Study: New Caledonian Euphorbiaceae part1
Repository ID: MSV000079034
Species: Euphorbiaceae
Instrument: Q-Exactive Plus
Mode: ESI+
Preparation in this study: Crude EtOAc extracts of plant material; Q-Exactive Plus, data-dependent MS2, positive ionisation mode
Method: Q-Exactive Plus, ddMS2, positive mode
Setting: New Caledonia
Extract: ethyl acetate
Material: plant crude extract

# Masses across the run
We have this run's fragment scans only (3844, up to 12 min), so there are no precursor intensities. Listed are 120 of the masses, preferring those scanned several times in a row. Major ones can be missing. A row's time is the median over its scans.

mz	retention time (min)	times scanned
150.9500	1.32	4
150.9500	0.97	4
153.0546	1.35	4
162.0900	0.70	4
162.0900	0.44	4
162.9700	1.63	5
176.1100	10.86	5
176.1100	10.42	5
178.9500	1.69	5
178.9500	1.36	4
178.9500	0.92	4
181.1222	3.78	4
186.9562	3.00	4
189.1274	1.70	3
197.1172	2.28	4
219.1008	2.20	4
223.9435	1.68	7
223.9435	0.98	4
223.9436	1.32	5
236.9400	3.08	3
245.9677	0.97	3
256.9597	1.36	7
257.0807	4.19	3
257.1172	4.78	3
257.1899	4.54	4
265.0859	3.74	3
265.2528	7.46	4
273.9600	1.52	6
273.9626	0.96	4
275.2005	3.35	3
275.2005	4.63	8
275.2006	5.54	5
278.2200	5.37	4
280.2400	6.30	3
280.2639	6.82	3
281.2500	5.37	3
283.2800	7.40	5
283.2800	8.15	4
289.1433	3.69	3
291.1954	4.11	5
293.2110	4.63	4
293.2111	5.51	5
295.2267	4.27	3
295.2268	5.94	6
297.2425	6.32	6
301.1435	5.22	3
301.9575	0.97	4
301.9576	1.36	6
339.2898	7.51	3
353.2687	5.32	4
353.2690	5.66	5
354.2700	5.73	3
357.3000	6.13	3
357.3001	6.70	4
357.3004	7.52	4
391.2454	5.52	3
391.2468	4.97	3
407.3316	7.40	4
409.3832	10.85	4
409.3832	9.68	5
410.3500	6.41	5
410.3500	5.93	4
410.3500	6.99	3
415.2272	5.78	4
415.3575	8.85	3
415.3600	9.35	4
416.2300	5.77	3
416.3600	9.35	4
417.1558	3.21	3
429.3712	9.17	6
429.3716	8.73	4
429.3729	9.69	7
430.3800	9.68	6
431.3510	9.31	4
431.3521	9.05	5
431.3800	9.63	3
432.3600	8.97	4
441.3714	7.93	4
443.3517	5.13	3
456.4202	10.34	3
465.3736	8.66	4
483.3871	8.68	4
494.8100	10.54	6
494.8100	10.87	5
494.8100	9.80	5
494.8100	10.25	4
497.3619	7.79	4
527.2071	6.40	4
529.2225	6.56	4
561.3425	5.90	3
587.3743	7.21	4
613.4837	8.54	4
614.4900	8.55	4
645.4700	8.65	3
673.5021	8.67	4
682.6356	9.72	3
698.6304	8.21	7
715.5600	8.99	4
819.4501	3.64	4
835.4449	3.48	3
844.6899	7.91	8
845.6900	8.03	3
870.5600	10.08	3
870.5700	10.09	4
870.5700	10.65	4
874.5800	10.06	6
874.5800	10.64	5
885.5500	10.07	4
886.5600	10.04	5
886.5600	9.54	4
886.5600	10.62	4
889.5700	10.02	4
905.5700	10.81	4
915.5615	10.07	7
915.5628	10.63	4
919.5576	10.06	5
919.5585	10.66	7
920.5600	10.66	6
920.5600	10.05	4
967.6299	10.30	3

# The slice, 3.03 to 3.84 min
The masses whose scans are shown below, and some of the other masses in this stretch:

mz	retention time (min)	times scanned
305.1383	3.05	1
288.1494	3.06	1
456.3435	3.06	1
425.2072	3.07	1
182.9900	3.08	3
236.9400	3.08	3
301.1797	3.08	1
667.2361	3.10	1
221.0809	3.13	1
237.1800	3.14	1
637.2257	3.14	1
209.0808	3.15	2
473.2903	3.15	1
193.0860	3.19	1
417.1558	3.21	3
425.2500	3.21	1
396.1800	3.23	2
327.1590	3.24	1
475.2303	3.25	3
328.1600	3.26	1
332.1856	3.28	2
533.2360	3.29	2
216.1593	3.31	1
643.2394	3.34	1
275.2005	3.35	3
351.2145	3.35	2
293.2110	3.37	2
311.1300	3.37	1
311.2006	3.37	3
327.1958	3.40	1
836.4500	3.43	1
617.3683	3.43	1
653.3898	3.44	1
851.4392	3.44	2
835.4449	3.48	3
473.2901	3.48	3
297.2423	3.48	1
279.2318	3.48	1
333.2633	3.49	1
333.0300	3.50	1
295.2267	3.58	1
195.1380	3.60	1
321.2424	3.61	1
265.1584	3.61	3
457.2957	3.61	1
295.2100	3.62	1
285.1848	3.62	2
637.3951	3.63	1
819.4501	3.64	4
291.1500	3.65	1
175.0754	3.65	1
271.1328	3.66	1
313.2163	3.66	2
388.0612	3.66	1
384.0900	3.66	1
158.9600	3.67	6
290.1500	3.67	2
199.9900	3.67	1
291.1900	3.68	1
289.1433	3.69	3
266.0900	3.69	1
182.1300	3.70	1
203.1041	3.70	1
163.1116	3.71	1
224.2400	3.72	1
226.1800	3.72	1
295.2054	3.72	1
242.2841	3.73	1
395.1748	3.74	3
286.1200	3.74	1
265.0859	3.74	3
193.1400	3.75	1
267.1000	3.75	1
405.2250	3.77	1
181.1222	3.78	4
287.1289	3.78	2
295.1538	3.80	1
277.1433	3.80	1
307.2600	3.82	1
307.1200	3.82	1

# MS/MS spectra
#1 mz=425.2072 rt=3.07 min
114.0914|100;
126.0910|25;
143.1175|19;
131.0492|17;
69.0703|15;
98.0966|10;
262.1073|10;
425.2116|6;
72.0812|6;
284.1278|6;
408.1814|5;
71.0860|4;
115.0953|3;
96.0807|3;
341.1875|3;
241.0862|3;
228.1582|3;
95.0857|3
By mass alone: 114.0914 C6H12NO+, 98.0966 C6H12N+, 72.0812 C4H10N+, 69.0703 C5H9+.

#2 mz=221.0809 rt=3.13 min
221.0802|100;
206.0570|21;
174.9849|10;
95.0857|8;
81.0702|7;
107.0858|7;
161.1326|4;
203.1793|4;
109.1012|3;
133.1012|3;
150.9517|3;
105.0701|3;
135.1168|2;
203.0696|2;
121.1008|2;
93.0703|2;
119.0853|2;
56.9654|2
By mass alone: 119.0853 C9H11+, 107.0858 C8H11+, 105.0701 C8H9+, 95.0857 C7H11+, 93.0703 C7H9+, 81.0702 C6H9+.

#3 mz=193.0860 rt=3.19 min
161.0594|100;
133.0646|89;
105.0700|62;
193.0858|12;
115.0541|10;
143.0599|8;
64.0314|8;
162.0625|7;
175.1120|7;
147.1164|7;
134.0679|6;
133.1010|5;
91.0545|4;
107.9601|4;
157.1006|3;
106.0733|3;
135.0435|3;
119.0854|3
Neutral formula C11H14O4 ([M+H-H2O]+); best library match Sinapyl alcohol, SMILES COc1cc(C=CCO)cc(OC)c1O. Compound class: Benzenoids > Phenols.
Peak assignments:
  193.0858 = precursor
  161.0594 = C10H9O2+ loss of CH4O
  135.0435 = C8H7O2+ loss of C3H6O
  133.0646 = C9H9O+ loss of C2H4O2
  119.0854 = C9H11+ loss of C2H2O3
  115.0541 = C9H7+ loss of C2H6O3
  105.0700 = C8H9+ loss of C3H4O3
  91.0545 = C7H7+ benzyl/tropylium

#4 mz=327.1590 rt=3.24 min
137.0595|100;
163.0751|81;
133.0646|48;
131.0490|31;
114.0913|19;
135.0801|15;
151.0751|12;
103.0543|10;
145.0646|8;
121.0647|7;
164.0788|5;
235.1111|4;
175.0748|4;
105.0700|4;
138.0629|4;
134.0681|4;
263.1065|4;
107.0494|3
[M+H-2H2O]+ of Secoisolariciresinol (C20H26O6); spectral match. COc1cc(CC(CO)C(CO)Cc2ccc(O)c(OC)c2)ccc1O. Compound class: Dibenzylbutane lignans.
Peak assignments:
  263.1065 = C18H15O2+
  175.0748 = C11H11O2+ loss of C9H12O2
  163.0751 = C10H11O2+ loss of C10H12O2
  151.0751 = C9H11O2+ loss of C11H12O2
  145.0646 = C10H9O+ loss of C10H14O3
  137.0595 = C8H9O2+ (*Cc1ccc(O)c(OC)c1)
  135.0801 = C9H11O+ loss of C11H12O3
  133.0646 = C9H9O+ loss of C11H14O3
  131.0490 = C9H7O+ loss of C11H16O3
  121.0647 = C8H9O+
  107.0494 = C7H7O+ hydroxybenzyl
  105.0700 = C8H9+
  103.0543 = C8H7+

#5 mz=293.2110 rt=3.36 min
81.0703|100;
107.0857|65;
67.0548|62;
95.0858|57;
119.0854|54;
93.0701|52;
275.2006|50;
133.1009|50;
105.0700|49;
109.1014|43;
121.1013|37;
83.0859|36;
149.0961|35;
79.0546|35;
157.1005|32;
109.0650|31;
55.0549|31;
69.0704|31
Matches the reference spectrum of FA 18:3;O2: C18H30O4, ion [M+H-H2O]+. Only the carbons, unsaturation and extra oxygens of the chain are known. Compound class: fatty acid.
Peak assignments:
  275.2006 = C18H27O2+ loss of H2O
  157.1005 = C12H13+
  149.0961 = C10H13O+ loss of C8H16O2
  119.0854 = C9H11+ loss of C9H18O3
  109.1014 = C8H13+ loss of C10H16O3
  109.0650 = C7H9O+ loss of C11H20O2
  107.0857 = C8H11+ loss of C10H18O3
  105.0700 = C8H9+ loss of C10H20O3
  95.0858 = C7H11+ loss of C11H18O3
  93.0701 = C7H9+
  83.0859 = C6H11+
  81.0703 = C6H9+
  79.0546 = C6H7+
  69.0704 = C5H9+
  67.0548 = C5H7+
  55.0549 = C4H7+

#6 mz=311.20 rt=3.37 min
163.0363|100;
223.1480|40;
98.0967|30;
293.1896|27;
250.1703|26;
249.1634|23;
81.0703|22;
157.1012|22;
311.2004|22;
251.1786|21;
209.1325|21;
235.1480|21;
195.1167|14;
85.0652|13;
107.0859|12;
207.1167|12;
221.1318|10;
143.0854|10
By mass alone: 157.1012 C12H13+, 143.0854 C11H11+, 107.0859 C8H11+, 98.0967 C6H12N+, 85.0652 C5H9O+, 81.0703 C6H9+.

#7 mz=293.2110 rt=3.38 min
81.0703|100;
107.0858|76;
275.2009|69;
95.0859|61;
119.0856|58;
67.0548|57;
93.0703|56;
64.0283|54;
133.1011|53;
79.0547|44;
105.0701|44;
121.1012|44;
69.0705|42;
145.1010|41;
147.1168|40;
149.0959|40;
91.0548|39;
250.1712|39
[M+H-H2O]+ of FA 18:3;O2, C18H30O4; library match, given at the level the spectrum supports. Only the carbons, unsaturation and extra oxygens of the chain are known. Class: fatty acid.
Peak assignments:
  275.2009 = C18H27O2+ loss of H2O
  149.0959 = C10H13O+ loss of C8H16O2
  147.1168 = C11H15+ loss of C7H14O3
  145.1010 = C11H13+ loss of C7H16O3
  119.0856 = C9H11+ loss of C9H18O3
  107.0858 = C8H11+ loss of C10H18O3
  105.0701 = C8H9+ loss of C10H20O3
  95.0859 = C7H11+ loss of C11H18O3
  93.0703 = C7H9+
  91.0548 = C7H7+
  81.0703 = C6H9+
  79.0547 = C6H7+
  69.0705 = C5H9+
  67.0548 = C5H7+

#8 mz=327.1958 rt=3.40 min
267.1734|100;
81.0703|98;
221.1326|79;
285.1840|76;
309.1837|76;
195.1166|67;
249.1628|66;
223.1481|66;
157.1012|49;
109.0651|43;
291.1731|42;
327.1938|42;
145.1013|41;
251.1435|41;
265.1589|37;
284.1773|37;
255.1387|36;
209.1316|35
By mass alone: 157.1012 C12H13+, 145.1013 C11H13+, 109.0651 C7H9O+, 81.0703 C6H9+.

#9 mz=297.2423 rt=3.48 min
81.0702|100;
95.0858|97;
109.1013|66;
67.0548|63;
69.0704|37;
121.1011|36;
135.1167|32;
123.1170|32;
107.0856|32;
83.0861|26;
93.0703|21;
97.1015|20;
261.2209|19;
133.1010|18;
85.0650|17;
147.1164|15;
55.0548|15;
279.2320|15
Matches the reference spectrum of FA 18:2;O: C18H32O3, ion [M+H]+. The places of the oxygens and of any double bond are not determined. Class: fatty acid.
Peak assignments:
  279.2320 = C18H31O2+ loss of H2O
  261.2209 = C18H29O+ loss of 2 H2O
  147.1164 = C11H15+
  123.1170 = C9H15+ loss of C9H18O3
  109.1013 = C8H13+ loss of C10H20O3
  107.0856 = C8H11+ loss of C10H22O3
  97.1015 = C7H13+
  95.0858 = C7H11+
  93.0703 = C7H9+
  85.0650 = C5H9O+
  83.0861 = C6H11+
  81.0702 = C6H9+
  69.0704 = C5H9+
  67.0548 = C5H7+
  55.0548 = C4H7+

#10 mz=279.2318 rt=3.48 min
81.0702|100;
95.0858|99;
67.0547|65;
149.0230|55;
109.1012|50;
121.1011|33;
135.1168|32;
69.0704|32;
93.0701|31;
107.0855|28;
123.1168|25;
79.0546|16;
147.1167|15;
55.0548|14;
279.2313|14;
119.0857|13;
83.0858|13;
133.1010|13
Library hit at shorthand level: FA 18:2;O | C18H32O3 | [M+H-H2O]+. (fatty acid).
Peak assignments:
  279.2313 = precursor
  147.1167 = C11H15+ loss of C7H16O2
  123.1168 = C9H15+ loss of C9H16O2
  119.0857 = C9H11+ loss of C9H20O2
  109.1012 = C8H13+ loss of C10H18O2
  107.0855 = C8H11+ loss of C10H20O2
  95.0858 = C7H11+ loss of C11H20O2
  93.0701 = C7H9+ loss of C11H22O2
  83.0858 = C6H11+ loss of C12H20O2
  81.0702 = C6H9+ loss of C12H22O2
  79.0546 = C6H7+
  69.0704 = C5H9+
  67.0547 = C5H7+
  55.0548 = C4H7+

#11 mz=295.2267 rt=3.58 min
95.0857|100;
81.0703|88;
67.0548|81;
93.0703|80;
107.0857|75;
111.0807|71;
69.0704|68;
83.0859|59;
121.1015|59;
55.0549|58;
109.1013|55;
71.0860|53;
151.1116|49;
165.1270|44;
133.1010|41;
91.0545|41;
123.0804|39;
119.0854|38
C18H30O3, seen as [M+H]+: FA 18:3;O. Only the carbons, unsaturation and extra oxygens of the chain are known. Class: fatty acid.
Peak assignments:
  165.1270 = C11H17O+ loss of C7H14O2
  151.1116 = C10H15O+ loss of C8H16O2
  123.0804 = C8H11O+ loss of C10H20O2
  119.0854 = C9H11+ loss of C9H20O3
  109.1013 = C8H13+ loss of C10H18O3
  107.0857 = C8H11+ loss of C10H20O3
  95.0857 = C7H11+
  93.0703 = C7H9+
  91.0545 = C7H7+
  83.0859 = C6H11+
  81.0703 = C6H9+
  71.0860 = C5H11+
  69.0704 = C5H9+
  67.0548 = C5H7+
  55.0549 = C4H7+

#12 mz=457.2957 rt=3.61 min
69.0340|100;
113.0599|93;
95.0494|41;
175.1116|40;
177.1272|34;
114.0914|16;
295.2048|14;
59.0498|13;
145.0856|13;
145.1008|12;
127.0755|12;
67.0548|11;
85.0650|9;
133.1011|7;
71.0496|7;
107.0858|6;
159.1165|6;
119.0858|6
By mass alone: 159.1165 C12H15+, 145.1008 C11H13+, 127.0755 C7H11O2+, 119.0858 C9H11+, 114.0914 C6H12NO+, 113.0599 C6H9O2+, 107.0858 C8H11+, 95.0494 C6H7O+, 85.0650 C5H9O+, 71.0496 C4H7O+, 69.0340 C4H5O+, 67.0548 C5H7+, 59.0498 C3H7O+.

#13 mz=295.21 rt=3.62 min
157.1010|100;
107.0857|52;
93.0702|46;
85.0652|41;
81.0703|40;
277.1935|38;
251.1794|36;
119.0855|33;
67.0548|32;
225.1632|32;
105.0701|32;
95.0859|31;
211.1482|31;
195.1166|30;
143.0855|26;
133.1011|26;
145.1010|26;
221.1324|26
By mass alone: 119.0855 C9H11+, 107.0857 C8H11+, 105.0701 C8H9+, 95.0859 C7H11+, 93.0702 C7H9+, 85.0652 C5H9O+, 81.0703 C6H9+, 67.0548 C5H7+.

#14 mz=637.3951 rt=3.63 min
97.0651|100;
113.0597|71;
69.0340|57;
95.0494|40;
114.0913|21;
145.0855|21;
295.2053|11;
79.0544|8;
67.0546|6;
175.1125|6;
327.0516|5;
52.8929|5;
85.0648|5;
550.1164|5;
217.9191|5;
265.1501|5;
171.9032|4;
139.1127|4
By mass alone: 114.0913 C6H12NO+, 113.0597 C6H9O2+, 97.0651 C6H9O+, 95.0494 C6H7O+, 85.0648 C5H9O+, 79.0544 C6H7+, 69.0340 C4H5O+, 67.0546 C5H7+.

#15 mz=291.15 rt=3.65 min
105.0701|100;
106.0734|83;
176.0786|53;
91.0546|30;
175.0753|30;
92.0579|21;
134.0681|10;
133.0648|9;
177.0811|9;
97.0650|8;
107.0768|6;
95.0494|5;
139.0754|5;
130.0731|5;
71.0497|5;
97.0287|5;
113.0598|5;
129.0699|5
Tentative composition C17H21O4+. The selected precursor is its M+2 isotope peak.

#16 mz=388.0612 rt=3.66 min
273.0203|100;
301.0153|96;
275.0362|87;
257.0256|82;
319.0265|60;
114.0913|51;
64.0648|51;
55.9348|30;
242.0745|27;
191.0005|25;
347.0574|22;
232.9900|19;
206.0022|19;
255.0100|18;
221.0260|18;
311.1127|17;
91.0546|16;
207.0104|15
Likely iron adduct ion: FeC18H20O6+.

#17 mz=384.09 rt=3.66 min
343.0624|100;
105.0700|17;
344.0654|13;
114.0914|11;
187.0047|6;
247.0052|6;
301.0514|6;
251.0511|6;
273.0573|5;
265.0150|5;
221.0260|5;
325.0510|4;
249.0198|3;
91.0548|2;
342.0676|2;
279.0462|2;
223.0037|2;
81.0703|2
By mass alone: 114.0914 C6H12NO+, 105.0700 C8H9+.

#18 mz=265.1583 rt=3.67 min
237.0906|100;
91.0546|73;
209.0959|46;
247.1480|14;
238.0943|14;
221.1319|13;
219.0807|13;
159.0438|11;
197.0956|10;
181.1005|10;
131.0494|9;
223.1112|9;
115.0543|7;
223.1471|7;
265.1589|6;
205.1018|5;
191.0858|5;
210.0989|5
By mass alone: 115.0543 C9H7+, 91.0546 C7H7+.

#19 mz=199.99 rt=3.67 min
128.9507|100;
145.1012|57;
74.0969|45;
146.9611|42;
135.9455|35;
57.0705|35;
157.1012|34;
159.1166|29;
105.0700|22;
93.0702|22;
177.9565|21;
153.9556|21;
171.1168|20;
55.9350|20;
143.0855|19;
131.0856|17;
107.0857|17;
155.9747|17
Likely iron adduct ion: FeC4H13O3Cl+.

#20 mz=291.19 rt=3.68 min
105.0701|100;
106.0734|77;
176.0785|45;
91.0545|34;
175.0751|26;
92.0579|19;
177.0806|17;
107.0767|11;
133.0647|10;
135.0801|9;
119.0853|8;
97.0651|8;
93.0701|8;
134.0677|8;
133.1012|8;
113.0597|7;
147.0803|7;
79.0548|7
By mass alone: 119.0853 C9H11+, 113.0597 C6H9O2+, 105.0701 C8H9+, 97.0651 C6H9O+, 93.0701 C7H9+, 91.0545 C7H7+, 79.0548 C6H7+.

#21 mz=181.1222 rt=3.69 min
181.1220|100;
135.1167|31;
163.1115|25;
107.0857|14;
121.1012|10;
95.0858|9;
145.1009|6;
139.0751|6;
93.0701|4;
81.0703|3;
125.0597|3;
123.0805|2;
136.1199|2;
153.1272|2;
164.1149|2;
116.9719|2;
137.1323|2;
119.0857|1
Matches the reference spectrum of Dihydroactinidiolide. Formula C11H16O2, ion [M+H]+, structure C12(C)CCCC(C)(C)C1=CC(=O)O2. Compound class: Organoheterocyclic compounds > Benzofurans.
Peak assignments:
  181.1220 = precursor
  163.1115 = C11H15O+ loss of H2O
  153.1272 = C10H17O+ loss of CO
  145.1009 = C11H13+ loss of 2 H2O
  139.0751 = C8H11O2+ loss of C3H6
  137.1323 = C10H17+ loss of CO2
  125.0597 = C7H9O2+ loss of C4H8
  123.0805 = C8H11O+ loss of C3H6O
  119.0857 = C9H11+ loss of C2H6O2
  107.0857 = C8H11+ loss of C3H6O2
  95.0858 = C7H11+ loss of C4H6O2
  93.0701 = C7H9+ loss of C4H8O2
  81.0703 = C6H9+ loss of C5H8O2

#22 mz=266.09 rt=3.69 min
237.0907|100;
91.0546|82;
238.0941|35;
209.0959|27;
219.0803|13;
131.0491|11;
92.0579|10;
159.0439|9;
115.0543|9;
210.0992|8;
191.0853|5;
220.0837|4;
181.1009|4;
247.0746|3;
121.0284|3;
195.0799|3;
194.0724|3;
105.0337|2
By mass alone: 115.0543 C9H7+, 91.0546 C7H7+.

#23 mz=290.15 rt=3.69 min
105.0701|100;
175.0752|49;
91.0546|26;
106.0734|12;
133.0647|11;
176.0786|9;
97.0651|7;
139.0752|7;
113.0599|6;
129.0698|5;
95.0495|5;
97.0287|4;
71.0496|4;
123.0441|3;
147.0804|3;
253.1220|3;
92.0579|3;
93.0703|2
By mass alone: 129.0698 C10H9+, 113.0599 C6H9O2+, 105.0701 C8H9+, 97.0651 C6H9O+, 91.0546 C7H7+.

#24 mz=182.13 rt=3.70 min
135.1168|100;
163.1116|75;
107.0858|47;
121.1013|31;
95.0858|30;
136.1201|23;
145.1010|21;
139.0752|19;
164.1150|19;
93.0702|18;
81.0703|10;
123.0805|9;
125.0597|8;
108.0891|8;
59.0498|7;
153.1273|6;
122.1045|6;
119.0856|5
By mass alone: 153.1273 C10H17O+, 125.0597 C7H9O2+, 123.0805 C8H11O+, 107.0858 C8H11+, 95.0858 C7H11+, 93.0702 C7H9+, 81.0703 C6H9+, 59.0498 C3H7O+.

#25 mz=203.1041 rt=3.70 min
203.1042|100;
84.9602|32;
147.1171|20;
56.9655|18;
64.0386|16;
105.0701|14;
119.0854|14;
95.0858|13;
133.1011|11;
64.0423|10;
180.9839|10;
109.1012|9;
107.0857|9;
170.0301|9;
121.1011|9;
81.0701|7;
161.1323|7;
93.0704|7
Elutes with scan 21, and the two masses fit one molecule, C11H16O2, as [M+H]+ there and [M+Na]+ here. From this scan alone: By mass alone: 147.1171 C11H15+, 119.0854 C9H11+, 109.1012 C8H13+, 107.0857 C8H11+, 105.0701 C8H9+, 95.0858 C7H11+, 93.0704 C7H9+, 81.0701 C6H9+.

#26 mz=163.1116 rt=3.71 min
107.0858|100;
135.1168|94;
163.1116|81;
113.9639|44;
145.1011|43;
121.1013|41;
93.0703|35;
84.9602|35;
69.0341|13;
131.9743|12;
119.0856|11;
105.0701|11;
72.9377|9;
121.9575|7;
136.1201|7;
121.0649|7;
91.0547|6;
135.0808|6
Comes out with scan 21, and together they fit one molecule, C11H16O2, as [M+H]+ there and [M+H-H2O]+ here. From this scan alone: By mass alone: 145.1011 C11H13+, 135.0808 C9H11O+, 121.0649 C8H9O+, 119.0856 C9H11+, 107.0858 C8H11+, 105.0701 C8H9+, 93.0703 C7H9+, 91.0547 C7H7+, 69.0341 C4H5O+.

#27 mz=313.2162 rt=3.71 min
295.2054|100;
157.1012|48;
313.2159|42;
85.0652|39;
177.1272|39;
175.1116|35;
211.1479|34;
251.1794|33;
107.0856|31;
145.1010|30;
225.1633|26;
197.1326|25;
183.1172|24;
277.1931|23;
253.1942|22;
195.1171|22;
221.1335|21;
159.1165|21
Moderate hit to dydrogesterone, CC(=O)C1CCC2C3C=CC4=CC(=O)CCC4(C)C3CCC12C; C21H28O2 as [M+H]+. The formula is firmer than the structure. Could also be CC(=O)C1CCC2C3=CC=C4CC(=O)CCC4(C)C3CCC12C. Class: Lipids and lipid-like molecules / Steroids and steroid derivatives.
Peak assignments:
  313.2159 = precursor
  295.2054 = C21H27O+ loss of H2O
  211.1479 = C16H19+ loss of C5H10O2
  197.1326 = C15H17+ loss of C6H12O2
  195.1171 = C15H15+ loss of C6H14O2
  183.1172 = C14H15+ loss of C7H14O2
  175.1116 = C12H15O+ loss of C9H14O
  159.1165 = C12H15+ loss of C9H14O2
  157.1012 = C12H13+ loss of C9H16O2
  145.1010 = C11H13+ loss of C10H16O2
  107.0856 = C8H11+
  85.0652 = C5H9O+

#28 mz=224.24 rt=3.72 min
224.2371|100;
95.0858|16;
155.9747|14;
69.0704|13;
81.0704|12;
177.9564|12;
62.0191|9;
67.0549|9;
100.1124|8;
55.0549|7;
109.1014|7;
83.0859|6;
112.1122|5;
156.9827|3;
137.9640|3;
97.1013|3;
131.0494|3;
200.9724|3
No confident match or formula.

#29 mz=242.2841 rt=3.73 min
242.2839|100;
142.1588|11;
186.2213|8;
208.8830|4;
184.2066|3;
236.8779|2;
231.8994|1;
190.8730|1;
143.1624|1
By mass alone: 142.1588 C9H20N+.

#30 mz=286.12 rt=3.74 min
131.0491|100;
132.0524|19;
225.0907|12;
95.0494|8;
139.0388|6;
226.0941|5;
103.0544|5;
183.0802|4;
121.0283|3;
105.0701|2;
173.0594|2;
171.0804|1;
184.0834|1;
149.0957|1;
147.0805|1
By mass alone: 139.0388 C7H7O3+, 95.0494 C6H7O+.

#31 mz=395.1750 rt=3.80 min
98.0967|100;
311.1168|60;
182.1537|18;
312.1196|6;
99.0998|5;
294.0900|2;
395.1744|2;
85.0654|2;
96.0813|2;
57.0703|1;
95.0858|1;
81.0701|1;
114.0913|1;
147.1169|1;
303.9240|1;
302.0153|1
By mass alone: 98.0967 C6H12N+.

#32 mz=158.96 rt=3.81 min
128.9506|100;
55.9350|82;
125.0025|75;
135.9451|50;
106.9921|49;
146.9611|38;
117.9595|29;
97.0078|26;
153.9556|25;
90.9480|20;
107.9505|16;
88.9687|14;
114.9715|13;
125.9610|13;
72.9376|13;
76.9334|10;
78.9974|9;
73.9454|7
Reads as inorganic or metal-containing ion.

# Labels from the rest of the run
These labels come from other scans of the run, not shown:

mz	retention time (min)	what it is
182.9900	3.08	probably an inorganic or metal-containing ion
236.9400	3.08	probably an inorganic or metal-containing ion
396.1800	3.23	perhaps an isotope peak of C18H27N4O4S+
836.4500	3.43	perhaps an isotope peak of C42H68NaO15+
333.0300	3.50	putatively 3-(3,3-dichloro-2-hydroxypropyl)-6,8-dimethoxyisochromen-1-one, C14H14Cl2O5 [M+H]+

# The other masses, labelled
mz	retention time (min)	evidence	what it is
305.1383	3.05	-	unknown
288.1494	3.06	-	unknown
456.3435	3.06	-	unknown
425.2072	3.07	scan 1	unknown
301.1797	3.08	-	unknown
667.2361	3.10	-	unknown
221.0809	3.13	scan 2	unknown
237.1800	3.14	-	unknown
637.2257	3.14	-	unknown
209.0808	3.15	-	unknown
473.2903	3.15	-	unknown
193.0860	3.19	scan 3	putatively Sinapyl alcohol, C11H14O4 [M+H-H2O]+
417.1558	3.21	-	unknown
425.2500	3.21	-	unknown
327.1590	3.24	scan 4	putatively Secoisolariciresinol, C20H26O6 [M+H-2H2O]+
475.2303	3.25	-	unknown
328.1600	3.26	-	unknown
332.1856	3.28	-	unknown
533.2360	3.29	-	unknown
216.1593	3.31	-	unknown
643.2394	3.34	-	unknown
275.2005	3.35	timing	probably [M+H-2H2O]+ of the molecule that gives 293.2110 (putatively FA 18:3;O2)
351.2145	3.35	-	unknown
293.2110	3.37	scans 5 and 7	putatively FA 18:3;O2, C18H30O4 [M+H-H2O]+
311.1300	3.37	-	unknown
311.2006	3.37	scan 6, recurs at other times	unknown (perhaps background, or a peak's tail)
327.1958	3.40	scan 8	unknown
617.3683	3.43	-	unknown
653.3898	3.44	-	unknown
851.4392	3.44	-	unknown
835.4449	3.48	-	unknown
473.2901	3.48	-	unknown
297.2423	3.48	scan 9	putatively FA 18:2;O, C18H32O3 [M+H]+
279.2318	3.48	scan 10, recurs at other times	putatively FA 18:2;O, C18H32O3 [M+H-H2O]+ (perhaps background, or a peak's tail)
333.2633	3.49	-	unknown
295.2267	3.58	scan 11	putatively FA 18:3;O, C18H30O3 [M+H]+
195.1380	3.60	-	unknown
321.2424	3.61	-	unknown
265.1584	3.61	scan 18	unknown
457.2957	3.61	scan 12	unknown
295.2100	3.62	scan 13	unknown
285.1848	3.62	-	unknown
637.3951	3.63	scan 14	unknown
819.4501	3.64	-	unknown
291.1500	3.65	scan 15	perhaps an isotope peak of C17H21O4+
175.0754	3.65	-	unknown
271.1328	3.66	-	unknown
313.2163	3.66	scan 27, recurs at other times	tentatively dydrogesterone or an isomer, C21H28O2 [M+H]+ (perhaps background, or a peak's tail)
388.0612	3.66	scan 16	probably an iron adduct ion
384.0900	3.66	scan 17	unknown
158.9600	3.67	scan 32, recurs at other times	probably an inorganic or metal-containing ion (perhaps background, or a peak's tail)
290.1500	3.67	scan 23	unknown
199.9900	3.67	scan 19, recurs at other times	probably an iron adduct ion (perhaps background, or a peak's tail)
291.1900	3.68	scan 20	unknown
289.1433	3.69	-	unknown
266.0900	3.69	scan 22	unknown
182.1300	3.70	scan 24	unknown
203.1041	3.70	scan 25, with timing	probably [M+Na]+ of the molecule that gives 181.1222 (putatively Dihydroactinidiolide)
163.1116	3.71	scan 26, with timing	probably [M+H-H2O]+ of the molecule that gives 181.1222 (putatively Dihydroactinidiolide)
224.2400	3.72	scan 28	unknown
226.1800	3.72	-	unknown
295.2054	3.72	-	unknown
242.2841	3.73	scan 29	unknown
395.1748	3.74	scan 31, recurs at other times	unknown (perhaps background, or a peak's tail)
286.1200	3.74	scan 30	unknown
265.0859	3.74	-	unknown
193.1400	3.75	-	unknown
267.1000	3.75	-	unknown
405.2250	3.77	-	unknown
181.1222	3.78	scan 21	putatively Dihydroactinidiolide, C11H16O2 [M+H]+
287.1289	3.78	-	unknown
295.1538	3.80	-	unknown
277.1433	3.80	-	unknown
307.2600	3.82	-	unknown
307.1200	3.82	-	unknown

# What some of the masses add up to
- At 3.37 min, 2 masses probably come from one molecule, putatively FA 18:3;O2 (C18H30O4): 293.2110 [M+H-H2O]+ and 275.2005 [M+H-2H2O]+.
- At 3.78 min, 3 masses probably come from one molecule, putatively Dihydroactinidiolide (C11H16O2): 181.1222 [M+H]+, 203.1041 [M+Na]+ and 163.1116 [M+H-H2O]+.